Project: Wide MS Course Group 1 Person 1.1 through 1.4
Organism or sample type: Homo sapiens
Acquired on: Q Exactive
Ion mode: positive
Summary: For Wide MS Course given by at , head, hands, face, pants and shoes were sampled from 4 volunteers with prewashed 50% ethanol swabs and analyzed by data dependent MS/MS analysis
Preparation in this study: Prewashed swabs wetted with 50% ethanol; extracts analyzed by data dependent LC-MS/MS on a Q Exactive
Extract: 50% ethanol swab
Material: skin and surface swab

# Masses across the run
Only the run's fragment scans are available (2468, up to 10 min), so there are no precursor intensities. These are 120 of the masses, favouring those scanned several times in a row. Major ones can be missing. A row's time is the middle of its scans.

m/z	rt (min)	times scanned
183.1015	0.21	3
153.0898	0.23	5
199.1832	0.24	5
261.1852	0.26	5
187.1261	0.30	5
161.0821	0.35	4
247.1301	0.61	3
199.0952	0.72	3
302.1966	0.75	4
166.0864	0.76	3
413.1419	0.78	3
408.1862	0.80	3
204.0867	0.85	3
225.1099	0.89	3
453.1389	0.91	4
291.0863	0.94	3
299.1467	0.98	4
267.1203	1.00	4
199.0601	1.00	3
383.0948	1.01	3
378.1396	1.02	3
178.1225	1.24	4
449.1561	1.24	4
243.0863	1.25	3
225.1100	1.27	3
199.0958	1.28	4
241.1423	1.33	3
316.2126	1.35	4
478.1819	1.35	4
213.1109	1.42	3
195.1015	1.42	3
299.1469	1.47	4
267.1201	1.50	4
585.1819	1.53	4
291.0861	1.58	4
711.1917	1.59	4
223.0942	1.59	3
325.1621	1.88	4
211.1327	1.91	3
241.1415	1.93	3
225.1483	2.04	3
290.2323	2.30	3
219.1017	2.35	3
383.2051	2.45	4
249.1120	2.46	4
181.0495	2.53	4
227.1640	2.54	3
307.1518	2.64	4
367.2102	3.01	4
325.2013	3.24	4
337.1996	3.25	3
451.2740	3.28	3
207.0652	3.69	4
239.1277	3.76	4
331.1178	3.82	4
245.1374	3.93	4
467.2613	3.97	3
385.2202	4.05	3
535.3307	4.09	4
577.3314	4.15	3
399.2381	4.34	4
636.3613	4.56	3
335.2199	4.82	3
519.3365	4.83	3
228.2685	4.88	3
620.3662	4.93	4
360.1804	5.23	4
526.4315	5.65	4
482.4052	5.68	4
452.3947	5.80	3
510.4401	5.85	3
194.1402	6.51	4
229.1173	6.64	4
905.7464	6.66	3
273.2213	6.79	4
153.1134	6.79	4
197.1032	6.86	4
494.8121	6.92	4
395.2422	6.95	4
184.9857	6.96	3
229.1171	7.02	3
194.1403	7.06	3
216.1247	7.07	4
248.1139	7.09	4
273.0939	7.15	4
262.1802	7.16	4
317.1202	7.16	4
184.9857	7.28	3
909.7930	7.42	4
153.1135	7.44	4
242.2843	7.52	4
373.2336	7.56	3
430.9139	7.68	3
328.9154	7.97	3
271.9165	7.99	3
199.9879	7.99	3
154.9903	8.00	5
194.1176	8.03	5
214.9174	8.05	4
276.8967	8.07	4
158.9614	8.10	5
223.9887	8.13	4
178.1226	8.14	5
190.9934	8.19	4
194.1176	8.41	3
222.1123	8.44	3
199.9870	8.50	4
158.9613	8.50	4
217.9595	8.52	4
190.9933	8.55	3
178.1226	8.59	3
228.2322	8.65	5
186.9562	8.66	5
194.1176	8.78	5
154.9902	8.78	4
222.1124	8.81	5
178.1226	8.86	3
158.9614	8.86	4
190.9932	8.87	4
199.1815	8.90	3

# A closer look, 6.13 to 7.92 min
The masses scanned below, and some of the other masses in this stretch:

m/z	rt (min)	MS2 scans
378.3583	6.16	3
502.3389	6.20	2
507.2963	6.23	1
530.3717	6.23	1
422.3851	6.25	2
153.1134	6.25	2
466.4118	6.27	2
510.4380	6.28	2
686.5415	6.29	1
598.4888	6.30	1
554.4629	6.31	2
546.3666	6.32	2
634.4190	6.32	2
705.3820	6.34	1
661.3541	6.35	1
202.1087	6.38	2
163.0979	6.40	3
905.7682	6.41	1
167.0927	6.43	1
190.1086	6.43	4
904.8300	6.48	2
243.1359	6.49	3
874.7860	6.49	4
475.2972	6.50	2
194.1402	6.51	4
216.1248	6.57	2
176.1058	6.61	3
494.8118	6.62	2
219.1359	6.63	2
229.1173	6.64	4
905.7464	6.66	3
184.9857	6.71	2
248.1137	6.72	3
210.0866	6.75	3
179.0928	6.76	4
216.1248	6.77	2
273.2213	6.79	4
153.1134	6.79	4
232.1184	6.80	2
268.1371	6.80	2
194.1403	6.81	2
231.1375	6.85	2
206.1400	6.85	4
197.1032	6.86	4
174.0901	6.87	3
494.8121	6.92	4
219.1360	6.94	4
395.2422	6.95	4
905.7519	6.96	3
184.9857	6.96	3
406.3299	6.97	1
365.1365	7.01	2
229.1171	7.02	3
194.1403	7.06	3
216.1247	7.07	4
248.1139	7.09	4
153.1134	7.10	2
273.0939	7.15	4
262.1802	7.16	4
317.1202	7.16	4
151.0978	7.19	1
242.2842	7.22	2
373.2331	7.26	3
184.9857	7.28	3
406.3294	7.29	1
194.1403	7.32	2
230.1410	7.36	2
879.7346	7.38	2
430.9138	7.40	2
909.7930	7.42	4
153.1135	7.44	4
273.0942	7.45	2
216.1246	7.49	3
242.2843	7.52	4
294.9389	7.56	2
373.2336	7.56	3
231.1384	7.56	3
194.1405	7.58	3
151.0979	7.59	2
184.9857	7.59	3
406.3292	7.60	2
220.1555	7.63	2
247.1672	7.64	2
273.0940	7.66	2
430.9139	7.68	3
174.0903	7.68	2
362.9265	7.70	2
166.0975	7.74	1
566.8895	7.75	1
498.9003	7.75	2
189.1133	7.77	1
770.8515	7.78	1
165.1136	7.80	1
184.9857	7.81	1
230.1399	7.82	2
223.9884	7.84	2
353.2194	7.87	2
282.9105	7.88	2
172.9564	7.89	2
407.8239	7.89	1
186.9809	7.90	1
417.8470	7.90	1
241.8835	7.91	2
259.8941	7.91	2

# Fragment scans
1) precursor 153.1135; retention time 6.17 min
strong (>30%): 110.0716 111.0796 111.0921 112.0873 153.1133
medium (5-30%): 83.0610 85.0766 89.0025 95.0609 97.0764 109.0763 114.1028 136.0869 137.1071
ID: Fragment formulas: 136.0869 C7H10N3+, 112.0873 C5H10N3+, 111.0921 C6H11N2+, 110.0716 C5H8N3+, 95.0609 C5H7N2+, 85.0766 C4H9N2+. Ion formula C7H13N4+; adduct and structure open. Estimated probability 1.00.

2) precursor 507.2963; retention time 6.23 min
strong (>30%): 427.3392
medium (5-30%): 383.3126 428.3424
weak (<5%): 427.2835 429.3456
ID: Neutral losses: SO3 to 427.3392. Fragment formulas: 427.3392 C23H48NaO5+, 383.3126 C21H44NaO4+. [M+Na]+ of C23H48O8S; a weak lead is CCCCCCCCCCCCCCCOCCOCCOCCOCCOS(=O)(=O)O or something close to it. Estimated probability 0.69. Class: Organic sulfuric acids and derivatives.

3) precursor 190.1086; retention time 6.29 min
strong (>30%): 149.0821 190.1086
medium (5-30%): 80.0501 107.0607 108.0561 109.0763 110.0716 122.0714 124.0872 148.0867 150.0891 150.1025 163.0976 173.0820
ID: Peaks explained: 149.0821 C7H9N4+, 148.0867 C8H10N3+, 124.0872 C6H10N3+, 110.0716 C5H8N3+, 108.0561 C5H6N3+, 107.0607 C6H7N2+. Ion formula C9H12N5+; adduct and structure open. Estimated probability 0.97.

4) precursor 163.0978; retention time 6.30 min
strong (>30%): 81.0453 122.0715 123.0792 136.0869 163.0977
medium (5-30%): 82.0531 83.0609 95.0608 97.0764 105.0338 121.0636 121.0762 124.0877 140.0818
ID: Assigned product ions: 136.0869 C7H10N3+, 122.0715 C6H8N3+, 81.0453 C4H5N2+. Ion formula C8H11N4+; adduct and structure open. Estimated probability 1.00.

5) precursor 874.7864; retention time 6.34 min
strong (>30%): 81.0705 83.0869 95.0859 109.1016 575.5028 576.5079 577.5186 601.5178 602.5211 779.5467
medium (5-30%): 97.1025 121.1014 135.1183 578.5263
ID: Fragments: 601.5178 C39H69O4+, 577.5186 C37H69O4+, 575.5028 C37H67O4+, 95.0859 C7H11+. Level 3: TG 52:3 | C55H100O6 | [M+NH4]+. Sum composition; the individual chains are not resolved.

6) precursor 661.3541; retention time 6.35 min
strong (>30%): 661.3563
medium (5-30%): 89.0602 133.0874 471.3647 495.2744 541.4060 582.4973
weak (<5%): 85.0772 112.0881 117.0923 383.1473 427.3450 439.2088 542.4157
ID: By mass alone: 89.0602 C4H9O2+. Possible markers: 89.0602 (polyethylene glycol unit). Formula: undetermined. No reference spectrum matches.

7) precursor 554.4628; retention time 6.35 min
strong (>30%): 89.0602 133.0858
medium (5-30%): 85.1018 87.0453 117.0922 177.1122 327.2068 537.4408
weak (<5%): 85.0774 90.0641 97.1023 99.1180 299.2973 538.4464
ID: C29H64NO8+; most likely C29H60O8 as [M+NH4]+. No structure assigned. Estimated probability 0.99. Class: Organooxygen compounds.
Possible structures for C29H60O8 [M+NH4]+ (probability): CCCCCCCCCCCCCCCOCCOCCOCCOCCOCCOCCOCCO (0.48); not listed (0.52)

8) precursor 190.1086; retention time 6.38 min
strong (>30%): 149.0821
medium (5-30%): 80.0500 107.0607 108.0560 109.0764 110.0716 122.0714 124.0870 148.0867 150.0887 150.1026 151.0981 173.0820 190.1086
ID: Ion formula C9H12N5+; adduct and structure open. Estimated probability 0.99.

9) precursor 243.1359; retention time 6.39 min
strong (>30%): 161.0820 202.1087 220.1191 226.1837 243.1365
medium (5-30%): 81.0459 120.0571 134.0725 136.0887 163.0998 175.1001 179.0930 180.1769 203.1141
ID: Ion formula C12H15N6+; adduct and structure open. This ion alone may not settle the call. Estimated probability 0.97.

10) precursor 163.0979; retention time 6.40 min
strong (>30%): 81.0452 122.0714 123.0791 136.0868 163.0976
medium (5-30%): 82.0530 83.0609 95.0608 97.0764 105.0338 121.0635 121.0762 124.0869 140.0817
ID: Assigned ions: 136.0868 C7H10N3+, 122.0714 C6H8N3+, 81.0452 C4H5N2+. Ion formula C8H11N4+; adduct and structure open. Estimated probability 1.00.

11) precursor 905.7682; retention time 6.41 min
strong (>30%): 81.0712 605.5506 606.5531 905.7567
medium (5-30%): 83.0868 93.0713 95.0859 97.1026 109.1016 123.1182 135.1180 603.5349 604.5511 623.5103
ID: By mass alone: 109.1016 C8H13+, 95.0859 C7H11+. Formula: undetermined. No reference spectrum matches.

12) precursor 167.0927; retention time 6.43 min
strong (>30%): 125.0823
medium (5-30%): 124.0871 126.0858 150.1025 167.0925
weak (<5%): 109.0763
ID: Fragment formulas: 125.0823 C5H9N4+, 124.0871 C6H10N3+, 109.0763 C6H9N2+. C7H11N4O+; most likely C7H10N4O as [M+H]+. No structure assigned. Estimated probability 0.95. Class: Organonitrogen compounds.
Possible structures for C7H10N4O [M+H]+ (probability): CC(=O)Nc1nc(C)nc(C)n1 (in silico) (0.06); CC(=O)Nc1nnc(C)c(C)n1 (in silico) (0.05); N-[6-(methylamino)pyrimidin-4-yl]acetamide, CNc1cc(NC(C)=O)ncn1 (0.04); not listed (0.85)

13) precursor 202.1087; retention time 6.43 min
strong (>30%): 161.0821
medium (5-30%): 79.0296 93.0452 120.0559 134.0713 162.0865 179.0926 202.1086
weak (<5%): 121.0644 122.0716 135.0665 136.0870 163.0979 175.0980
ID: Ion formula C10H12N5+; adduct and structure open. Estimated probability 0.99.

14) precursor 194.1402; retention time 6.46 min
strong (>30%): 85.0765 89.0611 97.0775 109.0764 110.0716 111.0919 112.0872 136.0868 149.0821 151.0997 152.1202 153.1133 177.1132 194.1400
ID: Assigned product ions: 136.0868 C7H10N3+, 112.0872 C5H10N3+, 111.0919 C6H11N2+. Ion formula C9H16N5+; adduct and structure open. Estimated probability 1.00.

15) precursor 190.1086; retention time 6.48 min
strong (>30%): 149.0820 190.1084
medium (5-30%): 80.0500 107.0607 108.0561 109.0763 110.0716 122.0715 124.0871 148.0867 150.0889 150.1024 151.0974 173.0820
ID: Fragments: 149.0820 C7H9N4+, 148.0867 C8H10N3+, 107.0607 C6H7N2+. Ion formula C9H12N5+; adduct and structure open. Estimated probability 0.97.

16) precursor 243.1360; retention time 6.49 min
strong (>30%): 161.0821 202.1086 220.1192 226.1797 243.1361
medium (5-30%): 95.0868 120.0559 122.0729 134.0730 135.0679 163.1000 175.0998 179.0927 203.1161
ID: Ion formula C12H15N6+; adduct and structure open. This ion alone may not settle the call. Estimated probability 0.96.

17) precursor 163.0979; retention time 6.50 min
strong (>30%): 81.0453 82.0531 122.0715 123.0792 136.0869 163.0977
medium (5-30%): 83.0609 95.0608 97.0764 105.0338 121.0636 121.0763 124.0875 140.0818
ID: Assigned product ions: 136.0869 C7H10N3+, 122.0715 C6H8N3+, 81.0453 C4H5N2+. Ion formula C8H11N4+; adduct and structure open. Estimated probability 1.00.

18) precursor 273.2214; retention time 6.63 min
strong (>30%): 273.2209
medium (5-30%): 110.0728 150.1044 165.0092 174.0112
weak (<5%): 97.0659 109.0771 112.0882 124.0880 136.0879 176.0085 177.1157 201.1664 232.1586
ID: Tentative composition C19H29O+. A better scan would help confirm this.

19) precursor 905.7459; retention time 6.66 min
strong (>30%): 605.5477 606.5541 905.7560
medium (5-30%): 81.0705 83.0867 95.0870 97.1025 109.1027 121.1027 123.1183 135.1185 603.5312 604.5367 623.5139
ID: By mass alone: 81.0705 C6H9+. Formula: undetermined. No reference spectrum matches.

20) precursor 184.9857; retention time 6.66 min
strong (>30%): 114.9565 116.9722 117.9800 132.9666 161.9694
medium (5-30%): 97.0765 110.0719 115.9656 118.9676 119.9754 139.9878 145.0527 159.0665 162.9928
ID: Reads as inorganic or metal-containing ion. Estimated probability 0.80.

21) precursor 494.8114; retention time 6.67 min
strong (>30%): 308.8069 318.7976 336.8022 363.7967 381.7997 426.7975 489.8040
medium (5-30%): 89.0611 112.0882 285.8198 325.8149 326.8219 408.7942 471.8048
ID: Reads as inorganic or metal-containing ion. Estimated probability 0.80.

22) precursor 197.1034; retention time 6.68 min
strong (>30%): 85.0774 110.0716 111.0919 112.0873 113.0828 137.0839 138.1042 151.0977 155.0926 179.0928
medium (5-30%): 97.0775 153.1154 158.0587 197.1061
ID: Neutral losses: H2O to 179.0928, C2H2O to 155.0926, CH2O2 to 151.0977. C8H13N4O2+; most likely C8H12N4O2 as [M+H]+. No structure assigned.

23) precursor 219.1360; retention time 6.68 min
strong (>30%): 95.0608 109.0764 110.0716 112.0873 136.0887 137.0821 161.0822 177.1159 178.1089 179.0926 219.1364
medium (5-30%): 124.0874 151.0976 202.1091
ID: Neutral losses: NH3 to 202.1091. Fragment formulas: 178.1089 C8H12N5+, 161.0822 C8H9N4+, 137.0821 C6H9N4+, 112.0873 C5H10N3+, 110.0716 C5H8N3+, 109.0764 C6H9N2+. Ion formula C10H15N6+; adduct and structure open.

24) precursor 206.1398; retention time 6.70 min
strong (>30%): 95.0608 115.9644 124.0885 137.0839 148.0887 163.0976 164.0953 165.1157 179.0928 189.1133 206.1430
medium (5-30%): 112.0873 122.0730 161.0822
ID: Neutral losses: NH3 to 189.1133, C2H7N to 161.0822. By mass alone: 161.0822 C8H9N4+, 95.0608 C5H7N2+. Formula: undetermined. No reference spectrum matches.

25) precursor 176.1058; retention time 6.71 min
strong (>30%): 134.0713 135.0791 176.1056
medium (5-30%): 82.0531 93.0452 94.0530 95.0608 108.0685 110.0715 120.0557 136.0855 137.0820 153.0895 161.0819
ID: By mass alone: 134.0713 C7H8N3+, 120.0557 C6H6N3+. Formula: undetermined. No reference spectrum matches.

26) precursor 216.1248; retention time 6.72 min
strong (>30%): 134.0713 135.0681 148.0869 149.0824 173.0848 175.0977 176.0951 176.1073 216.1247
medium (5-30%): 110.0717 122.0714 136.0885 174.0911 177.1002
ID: Tentative composition C11H14N5+. The call may need more than this one scan.

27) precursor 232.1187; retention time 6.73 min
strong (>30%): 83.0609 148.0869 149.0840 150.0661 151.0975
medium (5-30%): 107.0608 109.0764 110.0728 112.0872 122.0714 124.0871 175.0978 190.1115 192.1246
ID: Tentative composition C11H14N5O+. The call may need more than this one scan. Estimated probability 0.67.

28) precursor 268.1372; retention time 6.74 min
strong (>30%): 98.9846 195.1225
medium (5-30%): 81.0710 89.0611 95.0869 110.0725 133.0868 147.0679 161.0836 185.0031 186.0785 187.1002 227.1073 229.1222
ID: Formula: undetermined. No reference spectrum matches.

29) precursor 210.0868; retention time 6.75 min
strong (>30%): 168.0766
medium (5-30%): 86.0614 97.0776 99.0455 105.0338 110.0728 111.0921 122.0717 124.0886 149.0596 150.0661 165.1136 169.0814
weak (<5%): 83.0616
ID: Neutral losses: C2H2O to 168.0766, C2H4O2 to 150.0661. Peaks explained: 168.0766 C7H10N3O2+, 150.0661 C7H8N3O+, 122.0717 C6H8N3+. Tentative composition C9H12N3O3+. Estimated probability 0.85.

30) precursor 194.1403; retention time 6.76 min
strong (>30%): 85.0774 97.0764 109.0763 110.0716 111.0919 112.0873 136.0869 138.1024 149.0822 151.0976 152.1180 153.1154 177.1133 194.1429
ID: Neutral losses: NH3 to 177.1133, C2H7N to 149.0822. Ranked ion formulas (unconfirmed): C9H16N5+ 0.83. Top candidate: [M+H]+ of C9H15N5. If C9H16N5+: fragments: 136.0869 C7H10N3+, 112.0873 C5H10N3+. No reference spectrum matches.

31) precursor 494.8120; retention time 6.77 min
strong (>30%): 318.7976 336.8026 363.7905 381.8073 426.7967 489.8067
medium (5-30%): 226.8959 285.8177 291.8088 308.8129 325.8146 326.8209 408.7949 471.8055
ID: Reads as inorganic or metal-containing ion. Estimated probability 0.80.

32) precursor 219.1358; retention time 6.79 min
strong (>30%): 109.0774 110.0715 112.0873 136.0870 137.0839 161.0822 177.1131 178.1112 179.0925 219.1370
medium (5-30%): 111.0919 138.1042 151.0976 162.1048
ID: Possibly a dimer of the ion at 110.0715. By mass alone: 161.0822 C8H9N4+, 136.0870 C7H10N3+, 111.0919 C6H11N2+. Formula: undetermined. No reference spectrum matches.

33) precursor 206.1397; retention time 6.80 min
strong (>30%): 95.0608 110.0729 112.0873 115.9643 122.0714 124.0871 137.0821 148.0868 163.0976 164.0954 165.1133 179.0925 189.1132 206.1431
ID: Neutral losses: NH3 to 189.1132. By mass alone: 148.0868 C8H10N3+, 122.0714 C6H8N3+, 95.0608 C5H7N2+. Formula: undetermined. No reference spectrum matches.

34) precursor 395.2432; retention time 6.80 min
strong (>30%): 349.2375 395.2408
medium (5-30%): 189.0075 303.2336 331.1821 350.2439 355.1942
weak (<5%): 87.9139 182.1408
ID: Neutral losses: CH2O2 to 349.2375. Tentative composition C22H35O6+. A better scan would help confirm this. Estimated probability 0.69.
Possible structures for C22H34O6 [M+H]+ (probability): CC(C)(CCCCc1ccc(O)c(CCCCC(C)(C)C(=O)O)c1O)C(=O)O (0.10); CC(C)(CCCCc1cc(CCCCC(C)(C)C(=O)O)c(O)cc1O)OC=O (0.05); CC(C)(CCCCc1cc(O)c(CCCCC(C)(C)C(=O)O)cc1O)C(=O)O (0.04); CC(C)(CCCCc1cc(CCCCC(C)(C)C(=O)O)c(O)cc1O)C(=O)O (0.03); CC(C)(CCCCc1ccc(CCCCC(C)(C)C(=O)O)c(O)c1O)OC=O (0.03); not listed (0.75)

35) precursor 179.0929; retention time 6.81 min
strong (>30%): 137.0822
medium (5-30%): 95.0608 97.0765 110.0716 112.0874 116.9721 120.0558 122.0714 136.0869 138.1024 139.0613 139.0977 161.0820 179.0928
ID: Neutral losses: C2H2O to 137.0822, HNCO to 136.0869. Assigned ions: 137.0822 C6H9N4+, 136.0869 C7H10N3+, 110.0716 C5H8N3+, 95.0608 C5H7N2+. C8H11N4O+; most likely C8H10N4O as [M+H]+. No structure assigned. Estimated probability 0.84.

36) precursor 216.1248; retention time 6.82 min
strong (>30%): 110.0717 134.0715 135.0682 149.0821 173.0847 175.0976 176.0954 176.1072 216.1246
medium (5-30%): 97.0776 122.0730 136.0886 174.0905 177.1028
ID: Tentative composition C11H14N5+. The call may need more than this one scan. Some main peaks are unassigned, so the spectrum may be mixed.

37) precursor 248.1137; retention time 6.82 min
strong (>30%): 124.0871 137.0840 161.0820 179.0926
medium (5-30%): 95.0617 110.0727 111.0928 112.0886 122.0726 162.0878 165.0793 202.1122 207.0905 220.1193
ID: Neutral losses: CO to 220.1193. Assigned ions: 220.1193 C10H14N5O+, 179.0926 C8H11N4O+, 161.0820 C8H9N4+, 124.0871 C6H10N3+. Tentative composition C11H14N5O2+. Estimated probability 0.61.

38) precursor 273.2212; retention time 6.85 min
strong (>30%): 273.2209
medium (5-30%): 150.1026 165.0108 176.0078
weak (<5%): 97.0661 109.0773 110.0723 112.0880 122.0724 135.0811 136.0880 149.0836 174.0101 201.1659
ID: Tentative composition C19H29O+. A better scan would help confirm this.

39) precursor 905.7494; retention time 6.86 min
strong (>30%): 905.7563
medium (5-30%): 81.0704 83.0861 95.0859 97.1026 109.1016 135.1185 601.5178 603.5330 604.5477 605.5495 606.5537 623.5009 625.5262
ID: By mass alone: 109.1016 C8H13+, 95.0859 C7H11+, 83.0861 C6H11+, 81.0704 C6H9+. Formula: undetermined. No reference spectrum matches.

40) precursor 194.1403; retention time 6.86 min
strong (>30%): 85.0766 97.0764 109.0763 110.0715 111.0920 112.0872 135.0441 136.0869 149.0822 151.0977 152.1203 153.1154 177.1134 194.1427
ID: Neutral losses: NH3 to 177.1134, C2H7N to 149.0822. By mass alone: 149.0822 C7H9N4+, 136.0869 C7H10N3+, 111.0920 C6H11N2+, 97.0764 C5H9N2+, 85.0766 C4H9N2+. Formula: undetermined. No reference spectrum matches.

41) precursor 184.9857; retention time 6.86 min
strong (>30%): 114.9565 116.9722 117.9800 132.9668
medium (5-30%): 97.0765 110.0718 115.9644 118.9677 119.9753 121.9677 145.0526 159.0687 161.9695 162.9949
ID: Reads as inorganic or metal-containing ion. Estimated probability 0.80.

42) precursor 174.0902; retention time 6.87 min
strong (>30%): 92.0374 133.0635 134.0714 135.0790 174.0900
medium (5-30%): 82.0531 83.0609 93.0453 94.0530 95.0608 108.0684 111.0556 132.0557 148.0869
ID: By mass alone: 132.0557 C7H6N3+. Formula: undetermined. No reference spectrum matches.

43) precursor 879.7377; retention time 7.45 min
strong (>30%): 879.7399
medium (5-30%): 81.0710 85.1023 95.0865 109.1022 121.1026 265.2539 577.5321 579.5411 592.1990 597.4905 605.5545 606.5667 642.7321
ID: Ion formula C55H100NaO6+; adduct and structure open. A better scan would help confirm this.

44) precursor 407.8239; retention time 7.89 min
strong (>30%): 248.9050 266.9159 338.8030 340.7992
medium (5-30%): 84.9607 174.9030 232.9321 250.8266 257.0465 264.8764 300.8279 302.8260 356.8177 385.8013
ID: Reads as inorganic or metal-containing ion. Estimated probability 0.80.

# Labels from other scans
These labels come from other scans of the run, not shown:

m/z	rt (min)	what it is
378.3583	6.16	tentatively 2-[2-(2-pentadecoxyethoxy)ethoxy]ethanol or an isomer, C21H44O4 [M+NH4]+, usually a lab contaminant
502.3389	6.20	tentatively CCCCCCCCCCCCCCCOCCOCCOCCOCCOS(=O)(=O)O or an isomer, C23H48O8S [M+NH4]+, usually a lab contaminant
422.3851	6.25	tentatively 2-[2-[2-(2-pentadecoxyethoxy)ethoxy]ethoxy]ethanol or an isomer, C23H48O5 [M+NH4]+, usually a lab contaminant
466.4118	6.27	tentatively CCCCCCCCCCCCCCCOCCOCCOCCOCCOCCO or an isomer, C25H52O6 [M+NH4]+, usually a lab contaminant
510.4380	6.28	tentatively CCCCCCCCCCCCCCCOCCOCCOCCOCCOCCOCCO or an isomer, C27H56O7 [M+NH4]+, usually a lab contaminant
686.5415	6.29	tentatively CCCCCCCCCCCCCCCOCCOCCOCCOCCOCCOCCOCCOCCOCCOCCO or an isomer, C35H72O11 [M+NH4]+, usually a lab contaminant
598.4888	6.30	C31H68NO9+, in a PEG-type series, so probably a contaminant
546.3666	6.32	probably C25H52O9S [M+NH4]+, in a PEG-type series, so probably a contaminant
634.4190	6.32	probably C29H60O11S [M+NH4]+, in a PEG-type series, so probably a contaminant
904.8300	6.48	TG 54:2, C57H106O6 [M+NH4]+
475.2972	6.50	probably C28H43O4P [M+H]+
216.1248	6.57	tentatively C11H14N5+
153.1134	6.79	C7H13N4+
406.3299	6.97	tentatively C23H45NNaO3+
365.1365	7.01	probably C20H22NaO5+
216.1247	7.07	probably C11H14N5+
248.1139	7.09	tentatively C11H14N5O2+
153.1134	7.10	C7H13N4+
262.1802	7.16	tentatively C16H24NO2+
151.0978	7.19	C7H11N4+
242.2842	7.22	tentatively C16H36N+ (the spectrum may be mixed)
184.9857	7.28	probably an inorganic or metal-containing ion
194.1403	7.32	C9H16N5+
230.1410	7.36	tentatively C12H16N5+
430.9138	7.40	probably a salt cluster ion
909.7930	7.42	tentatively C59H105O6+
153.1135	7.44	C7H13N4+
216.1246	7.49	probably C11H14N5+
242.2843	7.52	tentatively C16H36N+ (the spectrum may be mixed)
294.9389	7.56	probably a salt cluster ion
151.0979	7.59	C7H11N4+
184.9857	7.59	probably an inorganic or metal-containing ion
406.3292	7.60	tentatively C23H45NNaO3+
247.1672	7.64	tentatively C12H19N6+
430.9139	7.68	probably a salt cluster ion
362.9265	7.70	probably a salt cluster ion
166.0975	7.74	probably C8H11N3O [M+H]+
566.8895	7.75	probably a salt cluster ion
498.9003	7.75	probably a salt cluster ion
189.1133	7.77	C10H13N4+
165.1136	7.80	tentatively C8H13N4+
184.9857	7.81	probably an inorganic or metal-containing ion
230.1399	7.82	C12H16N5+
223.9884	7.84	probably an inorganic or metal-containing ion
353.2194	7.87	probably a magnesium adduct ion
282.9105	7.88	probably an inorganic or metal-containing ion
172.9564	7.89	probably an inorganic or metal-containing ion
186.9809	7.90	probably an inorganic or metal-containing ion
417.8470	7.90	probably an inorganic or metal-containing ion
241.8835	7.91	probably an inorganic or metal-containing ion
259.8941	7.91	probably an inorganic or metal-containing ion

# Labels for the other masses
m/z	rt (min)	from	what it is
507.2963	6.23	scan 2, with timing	probably [M+Na]+ of the molecule that gives 502.3389 (tentatively CCCCCCCCCCCCCCCOCCOCCOCCOCCOS(=O)(=O)O or an isomer), usually a lab contaminant
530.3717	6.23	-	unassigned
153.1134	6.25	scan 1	C7H13N4+
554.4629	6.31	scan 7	probably C29H60O8 [M+NH4]+, in a PEG-type series, so probably a contaminant
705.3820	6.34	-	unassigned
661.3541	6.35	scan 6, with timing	probably [M+2Na-H]+ of the molecule that gives 634.4190 (C29H60O11S), in a PEG-type series, so probably a contaminant
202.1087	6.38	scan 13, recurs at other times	C10H12N5+ (perhaps background, or a peak's tail)
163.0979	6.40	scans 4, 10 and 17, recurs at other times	C8H11N4+ (perhaps background, or a peak's tail)
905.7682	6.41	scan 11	unassigned
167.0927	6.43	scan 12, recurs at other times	probably C7H10N4O [M+H]+ (perhaps background, or a peak's tail)
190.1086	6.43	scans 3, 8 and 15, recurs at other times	C9H12N5+ (perhaps background, or a peak's tail)
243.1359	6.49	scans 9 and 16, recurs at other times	probably C12H15N6+ (perhaps background, or a peak's tail)
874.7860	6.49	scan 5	TG 52:3, C55H100O6 [M+NH4]+
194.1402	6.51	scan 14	C9H16N5+
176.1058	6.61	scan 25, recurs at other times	unassigned (perhaps background, or a peak's tail)
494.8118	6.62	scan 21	probably an inorganic or metal-containing ion
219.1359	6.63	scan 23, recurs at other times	probably C10H15N6+ (perhaps background, or a peak's tail)
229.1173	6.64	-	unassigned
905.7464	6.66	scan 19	unassigned
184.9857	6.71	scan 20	probably an inorganic or metal-containing ion
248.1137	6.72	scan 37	tentatively C11H14N5O2+
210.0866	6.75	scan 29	tentatively C9H12N3O3+
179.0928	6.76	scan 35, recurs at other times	probably C8H10N4O [M+H]+ (perhaps background, or a peak's tail)
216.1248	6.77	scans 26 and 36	tentatively C11H14N5+
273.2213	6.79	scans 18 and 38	tentatively C19H29O+
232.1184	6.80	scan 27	tentatively C11H14N5O+
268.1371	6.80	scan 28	unassigned
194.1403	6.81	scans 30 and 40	unassigned
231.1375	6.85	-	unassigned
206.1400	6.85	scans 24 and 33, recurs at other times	unassigned (perhaps background, or a peak's tail)
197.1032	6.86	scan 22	probably C8H12N4O2 [M+H]+
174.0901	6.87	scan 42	unassigned
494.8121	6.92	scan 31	probably an inorganic or metal-containing ion
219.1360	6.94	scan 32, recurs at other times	unassigned (perhaps background, or a peak's tail)
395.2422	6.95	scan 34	tentatively C22H35O6+
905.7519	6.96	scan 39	unassigned
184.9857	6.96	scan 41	probably an inorganic or metal-containing ion
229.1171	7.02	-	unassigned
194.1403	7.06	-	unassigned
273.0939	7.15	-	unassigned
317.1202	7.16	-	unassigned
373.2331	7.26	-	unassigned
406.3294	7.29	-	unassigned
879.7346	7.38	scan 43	probably C55H100NaO6+
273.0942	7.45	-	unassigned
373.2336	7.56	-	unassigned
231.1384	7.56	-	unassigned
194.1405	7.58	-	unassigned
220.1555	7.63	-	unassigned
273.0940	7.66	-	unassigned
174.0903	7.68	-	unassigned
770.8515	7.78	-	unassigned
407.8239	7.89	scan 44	probably an inorganic or metal-containing ion

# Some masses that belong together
- At 6.20 min, 2 masses probably come from one molecule, tentatively CCCCCCCCCCCCCCCOCCOCCOCCOCCOS(=O)(=O)O or an isomer (C23H48O8S), usually a lab contaminant: 502.3389 [M+NH4]+ and 507.2963 [M+Na]+.
- At 6.32 min, 2 masses probably come from one molecule, C29H60O11S, in a PEG-type series, so probably a contaminant: 634.4190 [M+NH4]+ and 661.3541 [M+2Na-H]+.